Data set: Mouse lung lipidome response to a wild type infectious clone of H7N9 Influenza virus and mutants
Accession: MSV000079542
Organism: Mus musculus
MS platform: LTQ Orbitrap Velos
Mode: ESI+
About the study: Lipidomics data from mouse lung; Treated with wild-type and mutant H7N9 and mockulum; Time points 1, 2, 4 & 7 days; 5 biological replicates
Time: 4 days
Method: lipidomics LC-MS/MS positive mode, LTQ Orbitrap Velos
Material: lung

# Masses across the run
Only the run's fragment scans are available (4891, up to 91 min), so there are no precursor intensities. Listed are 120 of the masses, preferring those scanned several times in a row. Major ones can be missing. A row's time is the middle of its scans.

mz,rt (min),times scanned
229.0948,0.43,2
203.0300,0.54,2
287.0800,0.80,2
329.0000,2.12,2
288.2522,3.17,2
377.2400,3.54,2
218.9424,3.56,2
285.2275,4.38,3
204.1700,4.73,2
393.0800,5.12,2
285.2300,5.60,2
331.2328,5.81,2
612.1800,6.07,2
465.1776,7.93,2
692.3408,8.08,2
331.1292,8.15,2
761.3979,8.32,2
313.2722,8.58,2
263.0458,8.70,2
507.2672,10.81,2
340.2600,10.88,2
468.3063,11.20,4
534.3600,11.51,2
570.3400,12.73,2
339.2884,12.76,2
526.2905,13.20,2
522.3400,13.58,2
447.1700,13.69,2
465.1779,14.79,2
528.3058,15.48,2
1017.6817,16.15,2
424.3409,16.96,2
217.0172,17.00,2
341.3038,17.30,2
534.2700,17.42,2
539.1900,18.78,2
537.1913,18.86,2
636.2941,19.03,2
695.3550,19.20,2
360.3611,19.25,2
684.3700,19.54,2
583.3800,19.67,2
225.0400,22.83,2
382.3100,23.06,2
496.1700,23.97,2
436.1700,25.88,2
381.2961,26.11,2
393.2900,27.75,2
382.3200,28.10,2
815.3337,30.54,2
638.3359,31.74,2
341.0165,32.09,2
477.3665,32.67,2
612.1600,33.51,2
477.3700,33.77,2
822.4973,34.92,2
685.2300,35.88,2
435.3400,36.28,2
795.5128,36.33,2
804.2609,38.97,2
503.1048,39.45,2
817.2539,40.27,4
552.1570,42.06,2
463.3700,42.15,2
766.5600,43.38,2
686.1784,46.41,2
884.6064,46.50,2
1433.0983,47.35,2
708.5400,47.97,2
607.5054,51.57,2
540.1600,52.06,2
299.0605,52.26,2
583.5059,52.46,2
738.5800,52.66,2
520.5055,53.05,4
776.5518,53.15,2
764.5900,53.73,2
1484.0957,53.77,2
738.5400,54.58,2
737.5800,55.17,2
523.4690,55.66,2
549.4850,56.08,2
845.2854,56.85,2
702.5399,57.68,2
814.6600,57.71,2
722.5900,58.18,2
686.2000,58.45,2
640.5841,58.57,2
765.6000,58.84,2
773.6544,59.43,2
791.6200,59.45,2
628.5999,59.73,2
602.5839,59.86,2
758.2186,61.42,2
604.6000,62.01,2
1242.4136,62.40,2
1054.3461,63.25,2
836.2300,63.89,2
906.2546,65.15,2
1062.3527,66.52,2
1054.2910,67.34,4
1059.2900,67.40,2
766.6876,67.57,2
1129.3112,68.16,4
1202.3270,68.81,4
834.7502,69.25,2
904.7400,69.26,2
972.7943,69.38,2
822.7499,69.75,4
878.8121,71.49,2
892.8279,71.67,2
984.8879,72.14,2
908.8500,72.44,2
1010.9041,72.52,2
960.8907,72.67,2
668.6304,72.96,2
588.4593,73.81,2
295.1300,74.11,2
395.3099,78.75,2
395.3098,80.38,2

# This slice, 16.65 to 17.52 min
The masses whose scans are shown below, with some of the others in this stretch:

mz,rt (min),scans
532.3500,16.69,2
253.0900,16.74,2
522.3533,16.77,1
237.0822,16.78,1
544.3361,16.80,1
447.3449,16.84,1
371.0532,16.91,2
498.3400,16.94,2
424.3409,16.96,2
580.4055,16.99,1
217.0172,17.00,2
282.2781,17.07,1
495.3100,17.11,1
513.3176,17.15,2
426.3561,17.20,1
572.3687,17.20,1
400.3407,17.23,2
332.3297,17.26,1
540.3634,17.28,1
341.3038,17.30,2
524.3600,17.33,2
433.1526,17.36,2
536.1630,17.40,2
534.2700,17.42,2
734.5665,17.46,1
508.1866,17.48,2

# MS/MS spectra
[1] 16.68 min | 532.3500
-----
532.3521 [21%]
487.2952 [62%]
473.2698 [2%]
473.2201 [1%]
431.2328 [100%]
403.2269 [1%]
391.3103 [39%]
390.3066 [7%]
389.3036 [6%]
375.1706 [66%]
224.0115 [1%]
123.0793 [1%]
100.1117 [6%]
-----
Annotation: Fragments with one fitting formula: 100.1117 C6H14N+. Tentative formulas, best first: C33H46N3O3+ 0.29.

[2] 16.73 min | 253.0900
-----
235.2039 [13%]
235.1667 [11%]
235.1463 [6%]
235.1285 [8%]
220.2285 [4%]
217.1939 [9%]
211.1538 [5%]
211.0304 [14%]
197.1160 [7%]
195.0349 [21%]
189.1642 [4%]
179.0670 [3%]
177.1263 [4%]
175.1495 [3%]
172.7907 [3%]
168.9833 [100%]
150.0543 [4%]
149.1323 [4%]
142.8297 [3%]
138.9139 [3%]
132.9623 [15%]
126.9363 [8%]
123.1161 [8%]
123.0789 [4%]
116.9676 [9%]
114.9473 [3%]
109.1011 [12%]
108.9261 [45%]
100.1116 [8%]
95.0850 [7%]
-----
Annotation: Fragments with one fitting formula: 123.1161 C9H15+, 109.1011 C8H13+, 95.0850 C7H11+.

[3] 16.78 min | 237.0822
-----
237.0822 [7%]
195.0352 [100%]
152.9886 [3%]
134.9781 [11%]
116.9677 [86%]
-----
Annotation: Likely inorganic or metal-containing ion. Confidence 0.93.

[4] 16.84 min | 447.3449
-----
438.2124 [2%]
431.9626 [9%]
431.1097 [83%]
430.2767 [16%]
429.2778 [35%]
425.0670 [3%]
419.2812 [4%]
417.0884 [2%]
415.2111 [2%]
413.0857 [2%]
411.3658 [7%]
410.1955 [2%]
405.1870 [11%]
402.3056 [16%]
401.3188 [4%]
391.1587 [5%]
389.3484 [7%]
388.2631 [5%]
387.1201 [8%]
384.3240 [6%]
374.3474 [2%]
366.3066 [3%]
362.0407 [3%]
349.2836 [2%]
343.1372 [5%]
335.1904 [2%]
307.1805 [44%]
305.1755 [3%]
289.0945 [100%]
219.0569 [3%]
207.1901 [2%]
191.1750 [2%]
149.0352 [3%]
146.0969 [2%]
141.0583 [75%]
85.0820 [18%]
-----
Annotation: Best ion formula, uncertain: C28H47O4+. A better scan would help confirm this. Some main peaks are unassigned, so the spectrum may be mixed.

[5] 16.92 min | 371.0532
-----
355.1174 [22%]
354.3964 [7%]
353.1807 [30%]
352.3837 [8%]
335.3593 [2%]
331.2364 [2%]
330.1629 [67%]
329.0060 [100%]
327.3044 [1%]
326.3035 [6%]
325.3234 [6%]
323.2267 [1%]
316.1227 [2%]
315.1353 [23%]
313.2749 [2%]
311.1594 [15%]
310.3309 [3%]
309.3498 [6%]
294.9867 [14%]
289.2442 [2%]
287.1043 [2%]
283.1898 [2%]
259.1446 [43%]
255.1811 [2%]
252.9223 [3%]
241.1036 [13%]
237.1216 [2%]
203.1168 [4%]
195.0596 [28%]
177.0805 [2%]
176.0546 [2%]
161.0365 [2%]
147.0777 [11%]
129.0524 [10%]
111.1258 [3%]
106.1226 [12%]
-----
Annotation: Likely metal adduct ion. A better scan would help confirm this. Confidence 0.76.

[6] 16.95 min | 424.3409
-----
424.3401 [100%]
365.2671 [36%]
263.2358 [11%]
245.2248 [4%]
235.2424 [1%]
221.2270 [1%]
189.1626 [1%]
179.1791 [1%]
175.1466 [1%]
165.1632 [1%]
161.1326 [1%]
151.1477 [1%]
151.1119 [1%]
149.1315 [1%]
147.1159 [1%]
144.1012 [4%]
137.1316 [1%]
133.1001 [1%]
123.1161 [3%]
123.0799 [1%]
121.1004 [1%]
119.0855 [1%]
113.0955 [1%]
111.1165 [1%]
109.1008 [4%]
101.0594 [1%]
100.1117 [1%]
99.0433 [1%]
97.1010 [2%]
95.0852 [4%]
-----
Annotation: Best ion formula, uncertain: C25H46NO4+. Confidence 0.69. Class: Fatty Acyls.
Peak formulas, by exact mass:
  424.3401 precursor
  365.2671 C22H37O4+ (C3H9N lost)
  263.2358 C18H31O+ (C7H15NO3 lost)
  245.2248 C18H29+ (C7H17NO4 lost)
  144.1012 C7H14NO2+
  137.1316 C10H17+
  123.1161 C9H15+
  109.1008 C8H13+
  97.1010 C7H13+
  95.0852 C7H11+

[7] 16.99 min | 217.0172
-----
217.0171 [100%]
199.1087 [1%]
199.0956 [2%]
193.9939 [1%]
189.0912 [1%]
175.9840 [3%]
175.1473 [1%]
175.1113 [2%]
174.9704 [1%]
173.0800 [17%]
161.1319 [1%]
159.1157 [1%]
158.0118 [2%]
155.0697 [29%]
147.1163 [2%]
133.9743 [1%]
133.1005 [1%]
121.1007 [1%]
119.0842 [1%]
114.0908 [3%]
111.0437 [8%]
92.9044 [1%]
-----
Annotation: Fragments with one fitting formula: 111.0437 C6H7O2+.

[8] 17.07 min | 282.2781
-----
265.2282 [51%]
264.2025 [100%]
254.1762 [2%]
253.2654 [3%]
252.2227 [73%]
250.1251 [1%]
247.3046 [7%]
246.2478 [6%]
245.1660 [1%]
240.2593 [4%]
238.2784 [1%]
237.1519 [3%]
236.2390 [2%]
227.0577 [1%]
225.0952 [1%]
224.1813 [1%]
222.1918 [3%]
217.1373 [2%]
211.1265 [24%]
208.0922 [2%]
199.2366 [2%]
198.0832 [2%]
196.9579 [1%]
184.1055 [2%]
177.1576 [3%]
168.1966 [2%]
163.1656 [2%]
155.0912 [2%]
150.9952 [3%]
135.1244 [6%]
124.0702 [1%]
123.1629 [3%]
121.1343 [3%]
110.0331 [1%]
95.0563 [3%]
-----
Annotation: Best ion formula, uncertain: C18H36NO+. Some main peaks are unassigned, so the spectrum may be mixed.

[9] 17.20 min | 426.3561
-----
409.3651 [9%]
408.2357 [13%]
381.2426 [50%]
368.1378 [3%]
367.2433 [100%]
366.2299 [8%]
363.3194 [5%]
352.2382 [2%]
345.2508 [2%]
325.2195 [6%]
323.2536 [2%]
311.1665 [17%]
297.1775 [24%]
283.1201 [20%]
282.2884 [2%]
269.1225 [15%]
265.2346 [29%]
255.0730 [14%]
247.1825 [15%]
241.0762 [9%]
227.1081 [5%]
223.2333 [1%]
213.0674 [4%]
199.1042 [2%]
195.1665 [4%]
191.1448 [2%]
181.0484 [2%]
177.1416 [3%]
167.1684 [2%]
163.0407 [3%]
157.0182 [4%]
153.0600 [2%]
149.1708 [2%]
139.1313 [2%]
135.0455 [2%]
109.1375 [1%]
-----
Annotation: Best ion formula, uncertain: C25H48NO4+. A better scan would help confirm this. Some main peaks are unassigned, so the spectrum may be mixed.

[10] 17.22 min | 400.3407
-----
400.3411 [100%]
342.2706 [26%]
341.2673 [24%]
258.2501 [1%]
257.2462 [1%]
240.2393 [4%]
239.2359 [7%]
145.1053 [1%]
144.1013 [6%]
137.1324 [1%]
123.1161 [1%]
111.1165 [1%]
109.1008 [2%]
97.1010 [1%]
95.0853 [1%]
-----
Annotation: Composition C23H46NO4+; not identified further. Confidence 1.00. Class: Fatty Acyls.
Peak formulas, by exact mass:
  400.3411 precursor
  341.2673 C20H37O4+ (C3H9N lost)
  239.2359 C16H31O+ (C7H15NO3 lost)
  144.1013 C7H14NO2+
  123.1161 C9H15+
  109.1008 C8H13+
  95.0853 C7H11+

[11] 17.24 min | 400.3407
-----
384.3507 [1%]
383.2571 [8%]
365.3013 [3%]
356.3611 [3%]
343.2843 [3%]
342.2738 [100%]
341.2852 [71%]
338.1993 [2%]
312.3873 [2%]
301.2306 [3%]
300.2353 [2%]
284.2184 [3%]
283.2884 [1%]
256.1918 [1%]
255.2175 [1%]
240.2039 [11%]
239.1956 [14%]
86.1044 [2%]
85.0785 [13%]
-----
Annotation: Best ion formula, uncertain: C23H46NO4+.

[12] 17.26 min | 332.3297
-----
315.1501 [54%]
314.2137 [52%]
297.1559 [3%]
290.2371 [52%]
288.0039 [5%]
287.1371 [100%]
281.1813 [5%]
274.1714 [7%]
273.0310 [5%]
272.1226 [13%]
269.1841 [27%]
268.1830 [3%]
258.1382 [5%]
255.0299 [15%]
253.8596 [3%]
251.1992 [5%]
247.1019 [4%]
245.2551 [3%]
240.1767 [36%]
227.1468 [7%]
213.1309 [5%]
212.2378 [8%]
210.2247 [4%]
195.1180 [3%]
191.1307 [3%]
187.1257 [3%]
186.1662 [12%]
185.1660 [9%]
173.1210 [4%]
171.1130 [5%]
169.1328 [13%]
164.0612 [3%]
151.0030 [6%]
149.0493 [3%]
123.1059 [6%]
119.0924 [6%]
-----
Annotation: Best ion formula, uncertain: C23H42N+. Some main peaks are unassigned, so the spectrum may be mixed.

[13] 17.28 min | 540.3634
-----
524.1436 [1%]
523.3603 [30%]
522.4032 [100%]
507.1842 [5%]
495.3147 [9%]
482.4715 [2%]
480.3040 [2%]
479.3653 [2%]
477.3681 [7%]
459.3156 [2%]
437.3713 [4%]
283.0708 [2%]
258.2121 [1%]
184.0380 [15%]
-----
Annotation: Composition C26H55NO8P+; not identified further. A better scan would help confirm this. Some main peaks are unassigned, so the spectrum may be mixed.

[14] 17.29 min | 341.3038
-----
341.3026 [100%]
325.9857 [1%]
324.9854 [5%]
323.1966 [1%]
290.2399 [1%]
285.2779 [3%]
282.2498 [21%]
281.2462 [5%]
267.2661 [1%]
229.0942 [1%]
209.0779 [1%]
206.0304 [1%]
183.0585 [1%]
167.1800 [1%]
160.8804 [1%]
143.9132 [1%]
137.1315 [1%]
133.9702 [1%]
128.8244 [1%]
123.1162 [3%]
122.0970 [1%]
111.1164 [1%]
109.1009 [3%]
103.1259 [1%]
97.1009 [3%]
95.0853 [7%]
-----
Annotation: Best ion formula, uncertain: C21H41O3+. May be an in-source fragment.

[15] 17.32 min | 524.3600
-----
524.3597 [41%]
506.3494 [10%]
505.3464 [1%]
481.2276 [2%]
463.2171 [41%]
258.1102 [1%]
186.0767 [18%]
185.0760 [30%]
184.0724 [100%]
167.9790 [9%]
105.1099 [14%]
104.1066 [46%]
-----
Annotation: Neutral losses: H2O to 506.3494. Fragments with one fitting formula: 104.1066 C5H14NO+. Commonly read as 104.1066 (choline), though other structures fit.

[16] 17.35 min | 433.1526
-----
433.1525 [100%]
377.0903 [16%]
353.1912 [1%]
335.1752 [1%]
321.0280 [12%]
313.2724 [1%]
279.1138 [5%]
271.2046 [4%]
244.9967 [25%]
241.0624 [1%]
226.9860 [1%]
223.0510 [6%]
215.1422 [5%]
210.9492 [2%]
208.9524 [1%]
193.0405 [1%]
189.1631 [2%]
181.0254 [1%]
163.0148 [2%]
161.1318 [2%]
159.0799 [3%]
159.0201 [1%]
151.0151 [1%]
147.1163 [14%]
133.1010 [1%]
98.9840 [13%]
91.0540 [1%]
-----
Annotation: Neutral losses: C4H8 to 377.0903. Fragments with one fitting formula: 161.1318 C12H17+, 147.1163 C11H15+.

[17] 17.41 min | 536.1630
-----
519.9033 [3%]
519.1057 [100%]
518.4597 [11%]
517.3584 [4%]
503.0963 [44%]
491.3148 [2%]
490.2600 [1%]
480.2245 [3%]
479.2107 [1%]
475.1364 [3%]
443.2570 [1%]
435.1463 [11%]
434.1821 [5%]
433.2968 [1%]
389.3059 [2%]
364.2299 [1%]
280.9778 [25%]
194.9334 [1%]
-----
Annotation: Likely siloxane background ion. A better scan would help confirm this. Confidence 0.93.

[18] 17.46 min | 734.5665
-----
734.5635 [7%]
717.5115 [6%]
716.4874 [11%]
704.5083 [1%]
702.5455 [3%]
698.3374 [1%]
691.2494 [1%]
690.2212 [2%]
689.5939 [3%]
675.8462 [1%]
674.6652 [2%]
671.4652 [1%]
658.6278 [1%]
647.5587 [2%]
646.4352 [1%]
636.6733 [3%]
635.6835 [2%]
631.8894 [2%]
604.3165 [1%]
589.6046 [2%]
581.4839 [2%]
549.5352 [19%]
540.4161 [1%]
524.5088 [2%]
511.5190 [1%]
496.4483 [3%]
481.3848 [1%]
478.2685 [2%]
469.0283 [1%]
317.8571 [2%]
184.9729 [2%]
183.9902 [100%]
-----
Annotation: Composition C40H81NO8P+; not identified further. A better scan would help confirm this.

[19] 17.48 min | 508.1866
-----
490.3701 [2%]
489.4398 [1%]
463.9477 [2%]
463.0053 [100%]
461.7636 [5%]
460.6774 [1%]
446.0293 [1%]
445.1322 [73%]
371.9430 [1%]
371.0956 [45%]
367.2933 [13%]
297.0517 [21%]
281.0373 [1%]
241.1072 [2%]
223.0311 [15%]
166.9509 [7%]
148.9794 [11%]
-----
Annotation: Likely siloxane background ion. A better scan would help confirm this. Confidence 0.93.

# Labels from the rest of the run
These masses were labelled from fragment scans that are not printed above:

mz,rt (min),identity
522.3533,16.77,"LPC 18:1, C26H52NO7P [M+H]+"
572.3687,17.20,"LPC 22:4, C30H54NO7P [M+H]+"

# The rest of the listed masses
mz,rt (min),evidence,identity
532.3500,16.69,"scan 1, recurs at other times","unassigned (perhaps background, or a peak's tail)"
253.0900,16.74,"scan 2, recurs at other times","unassigned (perhaps background, or a peak's tail)"
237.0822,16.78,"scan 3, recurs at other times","probably an inorganic or metal-containing ion (perhaps background, or a peak's tail)"
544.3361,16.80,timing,probably [M+Na]+ of the molecule that gives 522.3533 (LPC 18:1)
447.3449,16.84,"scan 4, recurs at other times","tentatively C28H47O4+ (the spectrum may be mixed) (perhaps background, or a peak's tail)"
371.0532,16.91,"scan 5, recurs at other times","probably a metal adduct ion (perhaps background, or a peak's tail)"
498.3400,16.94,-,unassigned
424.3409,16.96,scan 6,tentatively C25H46NO4+
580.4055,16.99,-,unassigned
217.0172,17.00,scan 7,unassigned
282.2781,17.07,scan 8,tentatively C18H36NO+ (the spectrum may be mixed)
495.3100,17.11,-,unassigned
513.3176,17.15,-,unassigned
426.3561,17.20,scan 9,tentatively C25H48NO4+ (the spectrum may be mixed)
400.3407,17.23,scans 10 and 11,C23H46NO4+
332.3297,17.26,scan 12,tentatively C23H42N+ (the spectrum may be mixed)
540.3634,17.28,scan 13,probably C26H55NO8P+ (the spectrum may be mixed)
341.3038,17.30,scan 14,tentatively C21H41O3+
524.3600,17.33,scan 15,unassigned
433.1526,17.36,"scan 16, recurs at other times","unassigned (perhaps background, or a peak's tail)"
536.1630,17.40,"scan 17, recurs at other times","probably a siloxane background ion (perhaps background, or a peak's tail)"
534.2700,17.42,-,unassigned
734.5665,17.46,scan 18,probably C40H81NO8P+
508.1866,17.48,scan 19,probably a siloxane background ion

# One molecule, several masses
- At 16.77 min, 2 masses probably come from one molecule, LPC 18:1 (C26H52NO7P): 522.3533 [M+H]+ and 544.3361 [M+Na]+.